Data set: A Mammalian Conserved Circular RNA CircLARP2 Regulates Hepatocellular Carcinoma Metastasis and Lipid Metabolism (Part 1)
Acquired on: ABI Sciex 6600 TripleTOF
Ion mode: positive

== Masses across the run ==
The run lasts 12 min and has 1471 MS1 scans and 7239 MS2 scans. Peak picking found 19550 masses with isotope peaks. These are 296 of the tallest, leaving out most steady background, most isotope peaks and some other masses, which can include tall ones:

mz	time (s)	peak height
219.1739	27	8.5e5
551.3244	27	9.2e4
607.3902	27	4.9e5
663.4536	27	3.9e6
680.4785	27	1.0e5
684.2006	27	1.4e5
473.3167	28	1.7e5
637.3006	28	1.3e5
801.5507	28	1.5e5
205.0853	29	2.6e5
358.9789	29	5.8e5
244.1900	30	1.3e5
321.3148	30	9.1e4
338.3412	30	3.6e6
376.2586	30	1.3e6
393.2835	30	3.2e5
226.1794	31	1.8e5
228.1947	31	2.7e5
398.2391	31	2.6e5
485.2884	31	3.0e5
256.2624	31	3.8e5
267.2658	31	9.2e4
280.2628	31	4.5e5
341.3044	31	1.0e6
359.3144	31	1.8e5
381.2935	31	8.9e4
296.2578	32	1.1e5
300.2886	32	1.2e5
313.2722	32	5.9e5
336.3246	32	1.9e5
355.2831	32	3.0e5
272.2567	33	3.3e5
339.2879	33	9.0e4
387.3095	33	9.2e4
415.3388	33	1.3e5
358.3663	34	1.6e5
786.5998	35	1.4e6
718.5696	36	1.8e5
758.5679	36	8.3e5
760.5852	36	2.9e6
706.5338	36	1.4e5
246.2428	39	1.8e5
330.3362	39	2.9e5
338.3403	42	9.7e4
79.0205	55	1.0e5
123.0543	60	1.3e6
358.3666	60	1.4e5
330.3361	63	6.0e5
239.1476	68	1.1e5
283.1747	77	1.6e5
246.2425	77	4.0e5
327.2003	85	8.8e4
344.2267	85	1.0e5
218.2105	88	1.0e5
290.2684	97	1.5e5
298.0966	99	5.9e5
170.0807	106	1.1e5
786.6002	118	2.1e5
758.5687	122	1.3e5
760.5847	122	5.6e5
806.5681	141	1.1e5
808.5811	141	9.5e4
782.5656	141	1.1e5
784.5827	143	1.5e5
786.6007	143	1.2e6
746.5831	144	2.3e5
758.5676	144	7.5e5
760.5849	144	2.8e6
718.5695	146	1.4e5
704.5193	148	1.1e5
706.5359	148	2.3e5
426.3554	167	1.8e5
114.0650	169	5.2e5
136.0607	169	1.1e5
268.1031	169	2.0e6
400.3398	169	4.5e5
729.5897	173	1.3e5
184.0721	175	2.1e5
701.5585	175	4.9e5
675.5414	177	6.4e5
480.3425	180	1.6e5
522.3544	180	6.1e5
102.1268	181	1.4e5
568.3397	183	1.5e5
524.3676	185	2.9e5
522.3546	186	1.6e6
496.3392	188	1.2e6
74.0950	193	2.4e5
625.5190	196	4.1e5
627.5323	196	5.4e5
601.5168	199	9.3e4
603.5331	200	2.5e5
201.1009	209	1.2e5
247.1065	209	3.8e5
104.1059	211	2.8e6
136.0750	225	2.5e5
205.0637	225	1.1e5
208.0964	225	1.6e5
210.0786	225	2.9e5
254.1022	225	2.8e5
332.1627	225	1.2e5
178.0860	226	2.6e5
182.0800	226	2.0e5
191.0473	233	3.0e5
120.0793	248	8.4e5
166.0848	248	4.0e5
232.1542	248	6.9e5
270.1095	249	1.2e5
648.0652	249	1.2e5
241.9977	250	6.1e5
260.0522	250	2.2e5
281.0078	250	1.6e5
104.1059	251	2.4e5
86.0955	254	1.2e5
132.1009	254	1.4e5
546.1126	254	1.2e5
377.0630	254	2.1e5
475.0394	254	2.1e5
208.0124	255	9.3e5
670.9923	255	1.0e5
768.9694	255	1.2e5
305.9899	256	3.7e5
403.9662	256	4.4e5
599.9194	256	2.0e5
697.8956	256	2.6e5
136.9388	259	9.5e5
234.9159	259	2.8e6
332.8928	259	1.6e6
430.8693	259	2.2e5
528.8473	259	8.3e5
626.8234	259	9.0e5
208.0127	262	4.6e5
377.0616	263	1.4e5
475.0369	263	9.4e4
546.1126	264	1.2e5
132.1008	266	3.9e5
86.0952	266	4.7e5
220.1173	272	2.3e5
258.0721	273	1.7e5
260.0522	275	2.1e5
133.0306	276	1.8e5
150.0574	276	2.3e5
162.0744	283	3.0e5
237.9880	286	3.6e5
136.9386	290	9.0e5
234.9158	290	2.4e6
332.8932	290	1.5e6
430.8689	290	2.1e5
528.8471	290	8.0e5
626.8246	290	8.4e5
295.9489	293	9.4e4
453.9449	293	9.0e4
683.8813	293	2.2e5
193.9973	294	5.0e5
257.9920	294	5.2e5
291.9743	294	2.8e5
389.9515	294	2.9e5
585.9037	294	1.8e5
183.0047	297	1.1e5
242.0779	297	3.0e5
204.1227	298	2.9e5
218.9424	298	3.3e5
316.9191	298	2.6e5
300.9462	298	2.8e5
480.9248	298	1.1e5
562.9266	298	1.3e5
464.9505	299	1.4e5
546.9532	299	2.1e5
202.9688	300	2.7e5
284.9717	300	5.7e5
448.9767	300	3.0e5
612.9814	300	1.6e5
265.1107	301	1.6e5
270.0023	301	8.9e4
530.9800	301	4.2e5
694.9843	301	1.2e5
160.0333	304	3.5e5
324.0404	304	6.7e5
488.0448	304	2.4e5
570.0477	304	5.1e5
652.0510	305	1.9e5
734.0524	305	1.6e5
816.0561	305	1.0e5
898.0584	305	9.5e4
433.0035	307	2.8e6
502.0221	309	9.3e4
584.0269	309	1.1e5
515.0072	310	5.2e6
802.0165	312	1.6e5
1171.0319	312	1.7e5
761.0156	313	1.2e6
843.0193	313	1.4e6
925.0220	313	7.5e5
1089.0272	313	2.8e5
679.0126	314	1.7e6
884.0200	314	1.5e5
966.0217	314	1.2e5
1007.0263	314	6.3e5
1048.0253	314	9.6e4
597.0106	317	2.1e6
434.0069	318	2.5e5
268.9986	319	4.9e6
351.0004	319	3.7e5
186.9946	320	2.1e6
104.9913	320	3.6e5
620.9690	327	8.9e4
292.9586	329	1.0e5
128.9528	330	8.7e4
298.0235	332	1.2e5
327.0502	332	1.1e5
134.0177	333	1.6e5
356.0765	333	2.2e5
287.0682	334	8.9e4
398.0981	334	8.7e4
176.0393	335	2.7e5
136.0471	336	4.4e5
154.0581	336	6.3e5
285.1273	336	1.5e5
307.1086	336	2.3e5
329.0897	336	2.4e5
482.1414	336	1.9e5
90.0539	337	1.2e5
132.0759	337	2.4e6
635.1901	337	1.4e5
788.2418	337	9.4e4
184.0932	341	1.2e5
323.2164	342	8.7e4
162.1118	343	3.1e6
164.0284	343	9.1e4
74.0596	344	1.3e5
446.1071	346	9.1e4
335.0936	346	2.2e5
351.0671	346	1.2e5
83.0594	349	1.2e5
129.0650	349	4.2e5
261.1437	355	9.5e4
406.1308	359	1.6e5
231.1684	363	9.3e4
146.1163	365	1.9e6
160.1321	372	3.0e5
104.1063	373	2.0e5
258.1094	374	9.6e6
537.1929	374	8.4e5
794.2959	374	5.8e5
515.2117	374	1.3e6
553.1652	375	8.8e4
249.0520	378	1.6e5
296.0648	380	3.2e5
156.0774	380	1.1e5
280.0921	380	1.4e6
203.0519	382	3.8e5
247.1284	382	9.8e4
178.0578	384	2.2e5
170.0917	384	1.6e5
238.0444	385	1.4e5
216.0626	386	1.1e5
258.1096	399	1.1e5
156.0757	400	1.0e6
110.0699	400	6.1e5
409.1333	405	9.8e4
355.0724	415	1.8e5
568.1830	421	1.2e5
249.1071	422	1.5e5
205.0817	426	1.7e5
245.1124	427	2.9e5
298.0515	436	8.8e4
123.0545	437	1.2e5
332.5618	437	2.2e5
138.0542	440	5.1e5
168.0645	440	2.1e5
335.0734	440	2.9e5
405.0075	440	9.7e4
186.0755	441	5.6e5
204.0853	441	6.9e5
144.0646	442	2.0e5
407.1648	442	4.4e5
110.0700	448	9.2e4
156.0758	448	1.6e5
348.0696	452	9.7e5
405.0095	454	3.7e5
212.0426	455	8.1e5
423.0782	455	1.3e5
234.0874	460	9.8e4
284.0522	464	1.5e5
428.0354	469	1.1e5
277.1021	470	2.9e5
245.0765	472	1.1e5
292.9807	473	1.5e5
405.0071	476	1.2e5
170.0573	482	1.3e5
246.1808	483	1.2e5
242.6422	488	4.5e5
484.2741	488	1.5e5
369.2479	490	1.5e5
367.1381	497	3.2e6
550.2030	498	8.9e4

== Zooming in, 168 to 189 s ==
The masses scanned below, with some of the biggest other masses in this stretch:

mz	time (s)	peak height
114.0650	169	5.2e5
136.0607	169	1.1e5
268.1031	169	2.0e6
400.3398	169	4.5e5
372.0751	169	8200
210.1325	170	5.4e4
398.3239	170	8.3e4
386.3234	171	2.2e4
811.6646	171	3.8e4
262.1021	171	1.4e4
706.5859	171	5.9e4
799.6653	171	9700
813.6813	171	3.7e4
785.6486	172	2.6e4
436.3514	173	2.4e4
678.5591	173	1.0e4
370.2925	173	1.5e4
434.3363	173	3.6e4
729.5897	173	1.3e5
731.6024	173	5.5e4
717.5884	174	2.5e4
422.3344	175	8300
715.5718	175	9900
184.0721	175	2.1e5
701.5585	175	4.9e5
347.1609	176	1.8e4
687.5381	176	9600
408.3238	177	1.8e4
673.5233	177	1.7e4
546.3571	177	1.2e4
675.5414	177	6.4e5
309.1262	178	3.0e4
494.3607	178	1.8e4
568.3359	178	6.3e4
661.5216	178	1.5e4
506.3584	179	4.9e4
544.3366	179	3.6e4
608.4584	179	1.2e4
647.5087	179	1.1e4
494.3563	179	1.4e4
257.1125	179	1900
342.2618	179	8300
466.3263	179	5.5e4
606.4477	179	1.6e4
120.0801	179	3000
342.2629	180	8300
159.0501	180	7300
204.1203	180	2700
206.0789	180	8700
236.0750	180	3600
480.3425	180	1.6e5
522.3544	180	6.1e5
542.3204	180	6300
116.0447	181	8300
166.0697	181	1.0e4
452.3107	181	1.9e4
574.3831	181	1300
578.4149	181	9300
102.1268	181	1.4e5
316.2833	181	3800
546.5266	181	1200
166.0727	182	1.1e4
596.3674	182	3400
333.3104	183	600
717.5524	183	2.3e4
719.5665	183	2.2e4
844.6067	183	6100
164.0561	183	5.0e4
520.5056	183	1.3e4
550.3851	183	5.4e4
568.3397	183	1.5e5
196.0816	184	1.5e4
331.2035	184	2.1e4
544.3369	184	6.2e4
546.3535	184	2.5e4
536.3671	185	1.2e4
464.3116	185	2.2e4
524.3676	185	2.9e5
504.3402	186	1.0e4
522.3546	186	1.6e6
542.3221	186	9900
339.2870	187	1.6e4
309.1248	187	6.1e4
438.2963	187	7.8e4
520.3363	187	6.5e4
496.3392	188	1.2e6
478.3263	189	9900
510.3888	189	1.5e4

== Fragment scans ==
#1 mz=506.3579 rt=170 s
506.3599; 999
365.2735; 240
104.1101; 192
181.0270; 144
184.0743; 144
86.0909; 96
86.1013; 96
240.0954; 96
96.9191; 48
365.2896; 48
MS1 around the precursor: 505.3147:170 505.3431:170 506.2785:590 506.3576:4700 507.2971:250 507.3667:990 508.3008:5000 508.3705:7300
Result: Ion formula probably C26H53NO6P+.

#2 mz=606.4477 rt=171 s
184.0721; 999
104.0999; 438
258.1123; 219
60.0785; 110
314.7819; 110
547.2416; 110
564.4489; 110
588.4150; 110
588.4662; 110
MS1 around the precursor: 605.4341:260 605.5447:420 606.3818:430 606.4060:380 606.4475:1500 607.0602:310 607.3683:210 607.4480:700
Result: Ion C32H65NO7P+, likely [M+H]+ of C32H64NO7P; structure open. Class: Glycerophospholipids. The spectrum may be mixed.
Peaks:
m/z 184.0721 C5H15NO4P+

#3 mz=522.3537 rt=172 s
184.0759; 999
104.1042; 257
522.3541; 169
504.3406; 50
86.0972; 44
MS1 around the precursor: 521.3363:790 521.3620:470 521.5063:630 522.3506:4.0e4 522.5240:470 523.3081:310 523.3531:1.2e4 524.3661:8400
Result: The ion is C26H53NO7P+. Class: Glycerophospholipids.
Peaks:
m/z 522.3541 precursor
m/z 504.3406 C26H51NO6P+ (H2O lost)
m/z 184.0759 C12H10NO+
m/z 86.0972 C5H12N+

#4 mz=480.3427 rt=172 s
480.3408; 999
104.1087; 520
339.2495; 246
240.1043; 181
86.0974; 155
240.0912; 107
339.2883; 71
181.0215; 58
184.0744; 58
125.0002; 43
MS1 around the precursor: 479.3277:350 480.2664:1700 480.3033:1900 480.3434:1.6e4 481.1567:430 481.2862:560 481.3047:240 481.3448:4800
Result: The ion is C24H51NO6P+. This scan alone may not settle the call.

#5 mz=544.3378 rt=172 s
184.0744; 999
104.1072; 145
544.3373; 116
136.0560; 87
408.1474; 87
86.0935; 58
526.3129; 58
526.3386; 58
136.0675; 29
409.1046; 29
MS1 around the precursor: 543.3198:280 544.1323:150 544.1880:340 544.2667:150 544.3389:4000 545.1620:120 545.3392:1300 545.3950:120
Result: A weak lead: LPC 20:4, C28H50NO7P, [M+H]+. This scan alone may not settle the call.
Peaks:
m/z 544.3373 precursor
m/z 104.1072 C5H14NO+

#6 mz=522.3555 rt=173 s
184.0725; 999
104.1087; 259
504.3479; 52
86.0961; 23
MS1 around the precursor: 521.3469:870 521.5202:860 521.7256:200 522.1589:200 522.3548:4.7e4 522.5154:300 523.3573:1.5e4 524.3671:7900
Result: The ion is C26H53NO7P+. Class: Glycerophospholipids.
Peaks:
m/z 504.3479 C26H51NO6P+ (H2O lost)
m/z 184.0725 C5H15NO4P+

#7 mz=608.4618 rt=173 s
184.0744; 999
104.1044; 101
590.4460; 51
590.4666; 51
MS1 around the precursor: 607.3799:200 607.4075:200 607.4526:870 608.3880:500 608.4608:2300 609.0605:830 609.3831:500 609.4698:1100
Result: Ion C32H67NO7P+, likely [M+H]+ of C32H66NO7P; structure open. Class: Glycerophospholipids.

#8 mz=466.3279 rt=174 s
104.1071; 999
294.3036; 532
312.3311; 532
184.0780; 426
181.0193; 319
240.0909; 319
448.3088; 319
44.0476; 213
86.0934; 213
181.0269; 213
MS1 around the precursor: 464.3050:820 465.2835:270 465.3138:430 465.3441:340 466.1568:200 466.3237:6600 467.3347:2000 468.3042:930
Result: A weak lead: LPC O-15:1, C23H48NO6P, [M+H]+.

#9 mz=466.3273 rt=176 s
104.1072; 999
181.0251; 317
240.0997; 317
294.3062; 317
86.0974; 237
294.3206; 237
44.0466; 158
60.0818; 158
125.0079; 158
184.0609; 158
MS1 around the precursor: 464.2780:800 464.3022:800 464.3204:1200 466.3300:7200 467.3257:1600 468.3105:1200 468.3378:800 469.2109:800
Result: A weak lead: LPC O-15:1, C23H48NO6P, [M+H]+.
Peaks:
m/z 181.0251 C5H10O5P+
m/z 104.1072 C5H14NO+
m/z 86.0974 C5H12N+
m/z 60.0818 C3H10N+

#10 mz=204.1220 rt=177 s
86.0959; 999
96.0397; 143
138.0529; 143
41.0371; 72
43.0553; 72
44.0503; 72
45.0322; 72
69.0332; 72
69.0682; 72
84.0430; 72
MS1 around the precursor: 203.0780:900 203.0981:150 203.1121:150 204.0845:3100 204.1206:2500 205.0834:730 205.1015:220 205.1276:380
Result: Ion formula probably C9H18NO4+. This spectrum alone may not be enough to confirm it. The spectrum may be mixed.
Peaks:
m/z 86.0959 C5H12N+
m/z 84.0430 C4H6NO+
m/z 69.0332 C4H5O+
m/z 45.0322 C2H5O+
m/z 44.0503 C2H6N+
m/z 43.0553 C3H7+

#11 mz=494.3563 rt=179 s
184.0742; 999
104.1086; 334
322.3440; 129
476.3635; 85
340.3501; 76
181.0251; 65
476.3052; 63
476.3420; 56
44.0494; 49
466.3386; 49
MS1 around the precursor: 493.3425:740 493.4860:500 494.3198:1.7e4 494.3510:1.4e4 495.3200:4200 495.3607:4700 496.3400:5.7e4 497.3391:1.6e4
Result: Ion formula probably C25H53NO6P+.
Peaks:
m/z 322.3440 C22H44N+
m/z 181.0251 C5H10O5P+
m/z 44.0494 C2H6N+

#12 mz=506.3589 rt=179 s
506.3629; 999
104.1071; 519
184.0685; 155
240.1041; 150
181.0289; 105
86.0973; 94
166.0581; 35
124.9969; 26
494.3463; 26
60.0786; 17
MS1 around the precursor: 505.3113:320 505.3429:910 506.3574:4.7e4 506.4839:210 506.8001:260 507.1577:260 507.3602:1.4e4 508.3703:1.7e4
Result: Likely the lipid LPC O-18:2 (C26H52NO6P, [M+H]+). This scan alone may not settle the call.
Peaks:
m/z 506.3629 precursor
m/z 104.1071 C5H14NO+
m/z 86.0973 C5H12N+

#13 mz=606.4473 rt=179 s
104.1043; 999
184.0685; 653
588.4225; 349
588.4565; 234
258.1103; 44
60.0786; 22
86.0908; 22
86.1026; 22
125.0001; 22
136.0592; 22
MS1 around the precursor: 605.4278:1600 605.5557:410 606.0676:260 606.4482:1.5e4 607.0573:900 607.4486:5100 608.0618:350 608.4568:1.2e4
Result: The ion is C32H65NO7P+. Much of the strong signal is not assigned to this ion.

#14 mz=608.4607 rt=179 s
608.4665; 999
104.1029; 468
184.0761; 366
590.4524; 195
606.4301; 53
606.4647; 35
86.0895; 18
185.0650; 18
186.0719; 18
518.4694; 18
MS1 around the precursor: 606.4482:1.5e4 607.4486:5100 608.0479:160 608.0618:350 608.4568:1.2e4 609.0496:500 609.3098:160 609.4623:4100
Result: The ion is C32H67NO7P+. Class: Glycerophospholipids. This scan alone may not settle the call.
Peaks:
m/z 608.4665 precursor
m/z 590.4524 C32H65NO6P+ (H2O lost)
m/z 184.0761 C12H10NO+

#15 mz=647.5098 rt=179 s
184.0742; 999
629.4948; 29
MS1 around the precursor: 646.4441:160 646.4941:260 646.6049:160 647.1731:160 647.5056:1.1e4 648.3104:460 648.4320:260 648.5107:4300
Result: Ion C35H72N2O6P+, likely [M+H]+ of C35H71N2O6P; structure open.

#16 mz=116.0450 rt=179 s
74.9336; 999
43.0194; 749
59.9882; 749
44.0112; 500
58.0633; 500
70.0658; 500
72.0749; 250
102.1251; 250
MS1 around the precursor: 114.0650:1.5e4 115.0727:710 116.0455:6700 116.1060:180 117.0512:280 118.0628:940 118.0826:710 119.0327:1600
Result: Ion formula probably C3H6N3O2+. May be an in-source fragment. Much of the strong signal is not assigned to this ion.

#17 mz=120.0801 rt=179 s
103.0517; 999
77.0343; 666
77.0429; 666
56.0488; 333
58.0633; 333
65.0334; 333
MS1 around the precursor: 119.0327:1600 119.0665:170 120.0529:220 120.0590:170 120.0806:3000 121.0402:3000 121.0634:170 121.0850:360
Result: Ion formula probably C8H10N+.

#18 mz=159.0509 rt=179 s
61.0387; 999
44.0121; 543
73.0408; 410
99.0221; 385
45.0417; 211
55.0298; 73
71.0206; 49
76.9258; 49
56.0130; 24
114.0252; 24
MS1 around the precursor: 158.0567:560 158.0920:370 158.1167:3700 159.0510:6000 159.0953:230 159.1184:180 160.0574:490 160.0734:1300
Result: Neutral formula C4H6N4O3 ([M+H]+); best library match Allantoin, SMILES NC(=O)NC1NC(=O)NC1=O. Belongs to Organoheterocyclic compounds / Azoles.
Peaks:
m/z 73.0408 C2H5N2O+ (C2H2N2O2 lost)
m/z 55.0298 C2H3N2+
m/z 44.0121 CH2NO+

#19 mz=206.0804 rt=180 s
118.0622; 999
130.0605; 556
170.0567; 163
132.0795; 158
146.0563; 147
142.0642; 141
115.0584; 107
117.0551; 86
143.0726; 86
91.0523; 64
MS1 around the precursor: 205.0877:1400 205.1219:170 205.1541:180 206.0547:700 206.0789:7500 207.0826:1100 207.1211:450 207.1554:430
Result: Putatively Indolelactic acid (C11H11NO3, [M+H]+): O=C(O)C(O)Cc1c[nH]c2ccccc12. Compound class: Indoles and derivatives.
Peaks:
m/z 142.0642 C10H8N+ (CH2O2 + H2O lost)
m/z 132.0795 C9H10N+ (*Cc1c[nH]c2ccccc12)
m/z 117.0551 C5H9O3+ (C6H3N lost)

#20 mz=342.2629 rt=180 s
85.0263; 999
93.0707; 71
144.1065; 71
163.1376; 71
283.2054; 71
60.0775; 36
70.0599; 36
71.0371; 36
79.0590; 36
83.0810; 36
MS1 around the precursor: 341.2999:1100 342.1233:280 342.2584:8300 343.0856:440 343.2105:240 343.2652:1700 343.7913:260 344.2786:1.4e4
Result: Ion formula probably C19H36NO4+. Much of the strong signal is not assigned to this ion.

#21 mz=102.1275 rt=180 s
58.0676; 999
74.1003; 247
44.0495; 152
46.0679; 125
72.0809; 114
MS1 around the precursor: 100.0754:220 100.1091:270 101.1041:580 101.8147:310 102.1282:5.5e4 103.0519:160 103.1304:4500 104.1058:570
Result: The ion is C6H16N+. This scan alone may not settle the call. Much of the strong signal is not assigned to this ion.

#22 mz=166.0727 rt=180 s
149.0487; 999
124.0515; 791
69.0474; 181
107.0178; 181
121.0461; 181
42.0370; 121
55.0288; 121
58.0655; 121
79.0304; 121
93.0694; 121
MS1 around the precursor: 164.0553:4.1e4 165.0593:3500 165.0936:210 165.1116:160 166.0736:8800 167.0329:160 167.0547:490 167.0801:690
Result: Ion C6H8N5O+, likely [M+H]+ of C6H7N5O; structure open.

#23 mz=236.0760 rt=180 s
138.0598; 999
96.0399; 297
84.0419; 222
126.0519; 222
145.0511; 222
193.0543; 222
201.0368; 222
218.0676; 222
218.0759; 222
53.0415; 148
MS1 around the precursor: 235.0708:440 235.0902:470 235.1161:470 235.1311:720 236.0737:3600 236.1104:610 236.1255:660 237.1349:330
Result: Unknown.

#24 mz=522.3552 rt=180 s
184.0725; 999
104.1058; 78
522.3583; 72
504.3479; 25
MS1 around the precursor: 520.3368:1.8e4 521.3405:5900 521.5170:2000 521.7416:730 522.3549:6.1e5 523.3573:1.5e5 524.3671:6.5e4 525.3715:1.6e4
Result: The ion is C26H53NO7P+. Class: Glycerophospholipids.
Peaks:
m/z 522.3583 precursor
m/z 184.0725 C5H15NO4P+
m/z 104.1058 C5H14NO+

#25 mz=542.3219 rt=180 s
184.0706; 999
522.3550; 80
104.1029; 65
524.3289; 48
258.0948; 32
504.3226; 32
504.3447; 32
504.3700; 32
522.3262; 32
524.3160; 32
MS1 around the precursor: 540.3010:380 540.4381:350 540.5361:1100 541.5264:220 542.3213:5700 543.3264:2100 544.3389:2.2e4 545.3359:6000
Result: The ion is C28H49NO7P+.

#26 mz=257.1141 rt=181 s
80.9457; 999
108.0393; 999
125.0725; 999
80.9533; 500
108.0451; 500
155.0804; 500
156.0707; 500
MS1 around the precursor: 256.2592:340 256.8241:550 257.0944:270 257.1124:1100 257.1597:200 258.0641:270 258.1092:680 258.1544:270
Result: Ion formula probably C11H17N2O5+. Much of the strong signal is not assigned to this ion. The spectrum may be mixed.

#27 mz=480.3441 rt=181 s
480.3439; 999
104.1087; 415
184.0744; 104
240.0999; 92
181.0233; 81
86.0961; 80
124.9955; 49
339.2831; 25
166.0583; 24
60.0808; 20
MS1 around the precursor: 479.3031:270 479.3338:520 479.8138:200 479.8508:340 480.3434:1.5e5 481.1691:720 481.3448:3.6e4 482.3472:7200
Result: Ion C24H51NO6P+, likely [M+H]+ of C24H50NO6P; structure open.

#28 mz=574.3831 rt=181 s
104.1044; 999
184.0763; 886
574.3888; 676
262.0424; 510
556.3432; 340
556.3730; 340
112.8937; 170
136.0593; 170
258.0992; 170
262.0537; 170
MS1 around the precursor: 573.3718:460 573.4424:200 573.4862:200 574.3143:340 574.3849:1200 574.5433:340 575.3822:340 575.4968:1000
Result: Ion formula probably C28H58NNaO7P+.

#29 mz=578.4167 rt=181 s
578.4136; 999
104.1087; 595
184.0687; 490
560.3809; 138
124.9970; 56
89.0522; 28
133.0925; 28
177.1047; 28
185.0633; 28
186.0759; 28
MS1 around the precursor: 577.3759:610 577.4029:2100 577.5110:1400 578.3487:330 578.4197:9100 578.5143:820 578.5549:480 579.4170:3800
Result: Ion formula probably C30H61NO7P+. This scan alone may not settle the call.

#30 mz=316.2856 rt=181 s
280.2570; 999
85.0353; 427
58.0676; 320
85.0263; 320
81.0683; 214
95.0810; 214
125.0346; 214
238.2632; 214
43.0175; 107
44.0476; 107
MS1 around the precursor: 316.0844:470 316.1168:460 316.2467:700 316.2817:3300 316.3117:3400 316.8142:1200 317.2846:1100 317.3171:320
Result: The ion is C18H38NO3+. This scan alone may not settle the call. Much of the strong signal is not assigned to this ion.

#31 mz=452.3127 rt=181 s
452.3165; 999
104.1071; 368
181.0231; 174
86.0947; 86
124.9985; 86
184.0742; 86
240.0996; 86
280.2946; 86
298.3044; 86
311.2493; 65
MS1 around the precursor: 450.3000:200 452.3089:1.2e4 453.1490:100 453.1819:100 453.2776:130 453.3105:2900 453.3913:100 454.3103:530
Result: A weak lead: LPC O-14:1, C22H46NO6P, [M+H]+. This scan alone may not settle the call.
Peaks:
m/z 452.3165 precursor
m/z 124.9985 C2H6O4P+
m/z 104.1071 C5H14NO+

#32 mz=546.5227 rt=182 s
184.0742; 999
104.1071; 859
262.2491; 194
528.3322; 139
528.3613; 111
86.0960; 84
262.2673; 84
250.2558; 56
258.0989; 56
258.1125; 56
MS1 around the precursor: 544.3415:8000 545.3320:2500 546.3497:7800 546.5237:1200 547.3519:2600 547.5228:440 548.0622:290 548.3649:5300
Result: Tentative formulas, best first: C36H68NO2+, score 0.75. If C36H68NO2+: peaks explained: 104.1071 C5H14NO+, 86.0960 C5H12N+. The spectrum may be mixed.

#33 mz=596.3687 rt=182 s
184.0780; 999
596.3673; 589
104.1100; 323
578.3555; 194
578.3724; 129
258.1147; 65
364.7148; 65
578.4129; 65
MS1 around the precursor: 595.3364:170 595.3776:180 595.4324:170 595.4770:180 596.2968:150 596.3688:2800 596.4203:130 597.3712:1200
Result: Ion formula probably C32H55NO7P+. This scan alone may not settle the call. Much of the strong signal is not assigned to this ion.

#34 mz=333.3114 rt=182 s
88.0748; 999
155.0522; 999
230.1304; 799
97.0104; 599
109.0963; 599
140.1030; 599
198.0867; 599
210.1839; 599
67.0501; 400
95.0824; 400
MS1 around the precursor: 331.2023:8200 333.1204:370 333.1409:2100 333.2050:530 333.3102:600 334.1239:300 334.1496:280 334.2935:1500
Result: Ion formula probably C18H41N2O3+. This ion alone may not settle the call. Much of the strong signal is not assigned to this ion. The spectrum may be mixed.

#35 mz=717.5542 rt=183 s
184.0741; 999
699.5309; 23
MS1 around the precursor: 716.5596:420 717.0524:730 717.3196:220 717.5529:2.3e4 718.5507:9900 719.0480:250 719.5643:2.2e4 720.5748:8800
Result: Ion C39H78N2O7P+, likely [M+H]+ of C39H77N2O7P; structure open.

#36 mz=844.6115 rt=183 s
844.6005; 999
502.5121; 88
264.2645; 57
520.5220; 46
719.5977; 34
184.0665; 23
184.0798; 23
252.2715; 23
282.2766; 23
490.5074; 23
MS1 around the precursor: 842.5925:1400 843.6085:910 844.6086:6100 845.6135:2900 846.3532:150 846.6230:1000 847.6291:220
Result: A weak lead: Hex2Cer 34:1;O2, C46H87NO13, [M+H-H2O]+. This scan alone may not settle the call.
Peaks:
m/z 719.5977 C41H83O9+
m/z 282.2766 C18H36NO+
m/z 184.0798 C5H14NO6+

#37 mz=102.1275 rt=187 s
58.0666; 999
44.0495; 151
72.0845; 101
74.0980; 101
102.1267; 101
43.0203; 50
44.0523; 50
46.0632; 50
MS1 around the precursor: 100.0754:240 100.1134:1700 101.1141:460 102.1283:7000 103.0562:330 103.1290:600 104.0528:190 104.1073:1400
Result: The ion is C6H16N+. This scan alone may not settle the call.

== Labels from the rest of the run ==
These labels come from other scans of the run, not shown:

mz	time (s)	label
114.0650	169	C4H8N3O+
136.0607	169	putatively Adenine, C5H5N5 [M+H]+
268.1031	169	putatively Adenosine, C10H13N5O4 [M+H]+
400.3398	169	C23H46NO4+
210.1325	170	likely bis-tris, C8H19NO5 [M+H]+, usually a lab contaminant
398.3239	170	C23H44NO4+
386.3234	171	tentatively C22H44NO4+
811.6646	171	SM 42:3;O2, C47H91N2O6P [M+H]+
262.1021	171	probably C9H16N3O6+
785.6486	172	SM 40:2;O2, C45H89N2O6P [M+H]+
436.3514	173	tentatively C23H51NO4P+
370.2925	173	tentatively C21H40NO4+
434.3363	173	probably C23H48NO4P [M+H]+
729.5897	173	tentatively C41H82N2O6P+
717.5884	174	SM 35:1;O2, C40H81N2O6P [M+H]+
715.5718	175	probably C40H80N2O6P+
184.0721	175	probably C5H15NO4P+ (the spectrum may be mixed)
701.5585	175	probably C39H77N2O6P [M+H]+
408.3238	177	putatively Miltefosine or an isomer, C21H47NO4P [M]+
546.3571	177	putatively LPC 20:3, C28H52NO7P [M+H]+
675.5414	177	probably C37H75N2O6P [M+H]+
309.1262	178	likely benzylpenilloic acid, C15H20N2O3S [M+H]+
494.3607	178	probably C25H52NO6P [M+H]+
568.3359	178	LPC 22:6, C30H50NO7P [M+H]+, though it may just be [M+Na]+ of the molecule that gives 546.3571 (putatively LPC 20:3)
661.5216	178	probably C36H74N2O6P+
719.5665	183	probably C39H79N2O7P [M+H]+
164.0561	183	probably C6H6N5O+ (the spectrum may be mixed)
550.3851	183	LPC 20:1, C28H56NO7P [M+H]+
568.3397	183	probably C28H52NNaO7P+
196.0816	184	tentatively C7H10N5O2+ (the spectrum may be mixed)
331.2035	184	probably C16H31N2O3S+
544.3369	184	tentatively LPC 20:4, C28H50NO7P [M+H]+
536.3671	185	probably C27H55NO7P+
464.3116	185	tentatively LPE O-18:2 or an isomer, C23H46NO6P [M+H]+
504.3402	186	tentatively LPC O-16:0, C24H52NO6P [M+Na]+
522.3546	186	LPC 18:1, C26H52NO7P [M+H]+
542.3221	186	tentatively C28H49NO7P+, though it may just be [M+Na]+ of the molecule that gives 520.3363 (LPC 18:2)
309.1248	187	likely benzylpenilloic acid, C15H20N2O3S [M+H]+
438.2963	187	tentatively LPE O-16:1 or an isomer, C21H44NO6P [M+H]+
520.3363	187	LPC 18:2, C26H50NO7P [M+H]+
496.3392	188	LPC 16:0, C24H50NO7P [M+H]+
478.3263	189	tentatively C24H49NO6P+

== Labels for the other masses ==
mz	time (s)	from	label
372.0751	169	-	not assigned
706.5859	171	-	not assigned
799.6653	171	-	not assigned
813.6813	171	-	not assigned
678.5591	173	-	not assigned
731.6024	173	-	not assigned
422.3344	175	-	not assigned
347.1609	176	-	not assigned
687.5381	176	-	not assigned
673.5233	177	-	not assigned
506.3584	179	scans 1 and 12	likely LPC O-18:2, C26H52NO6P [M+H]+
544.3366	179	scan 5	tentatively LPC 20:4, C28H50NO7P [M+H]+
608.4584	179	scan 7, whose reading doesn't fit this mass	not assigned
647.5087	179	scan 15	probably C35H71N2O6P [M+H]+
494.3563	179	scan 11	tentatively C25H53NO6P+
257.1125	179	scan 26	tentatively C11H17N2O5+ (the spectrum may be mixed)
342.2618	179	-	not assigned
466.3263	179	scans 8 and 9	tentatively LPC O-15:1, C23H48NO6P [M+H]+
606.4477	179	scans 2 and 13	probably C32H64NO7P [M+H]+ (the spectrum may be mixed)
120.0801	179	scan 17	tentatively C8H10N+
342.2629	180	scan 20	tentatively C19H36NO4+ (the spectrum may be mixed)
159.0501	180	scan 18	putatively Allantoin, C4H6N4O3 [M+H]+
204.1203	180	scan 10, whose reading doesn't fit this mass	not assigned
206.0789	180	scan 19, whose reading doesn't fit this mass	not assigned
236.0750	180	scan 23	not assigned
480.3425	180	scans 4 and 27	probably C24H50NO6P [M+H]+
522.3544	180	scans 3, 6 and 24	C26H53NO7P+
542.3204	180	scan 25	probably C28H49NO7P+
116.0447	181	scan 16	tentatively C3H6N3O2+ (the spectrum may be mixed)
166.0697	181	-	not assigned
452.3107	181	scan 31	tentatively LPC O-14:1, C22H46NO6P [M+H]+
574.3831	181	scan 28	tentatively C28H58NNaO7P+
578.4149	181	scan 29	tentatively C30H61NO7P+
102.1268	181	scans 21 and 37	probably C6H16N+ (the spectrum may be mixed)
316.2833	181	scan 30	probably C18H38NO3+ (the spectrum may be mixed)
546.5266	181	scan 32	not assigned
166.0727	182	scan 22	probably C6H7N5O [M+H]+
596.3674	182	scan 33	tentatively C32H55NO7P+ (the spectrum may be mixed)
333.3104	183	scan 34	tentatively C18H41N2O3+ (the spectrum may be mixed)
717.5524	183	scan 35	probably C39H77N2O7P [M+H]+
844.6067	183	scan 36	tentatively Hex2Cer 34:1;O2, C46H87NO13 [M+H-H2O]+
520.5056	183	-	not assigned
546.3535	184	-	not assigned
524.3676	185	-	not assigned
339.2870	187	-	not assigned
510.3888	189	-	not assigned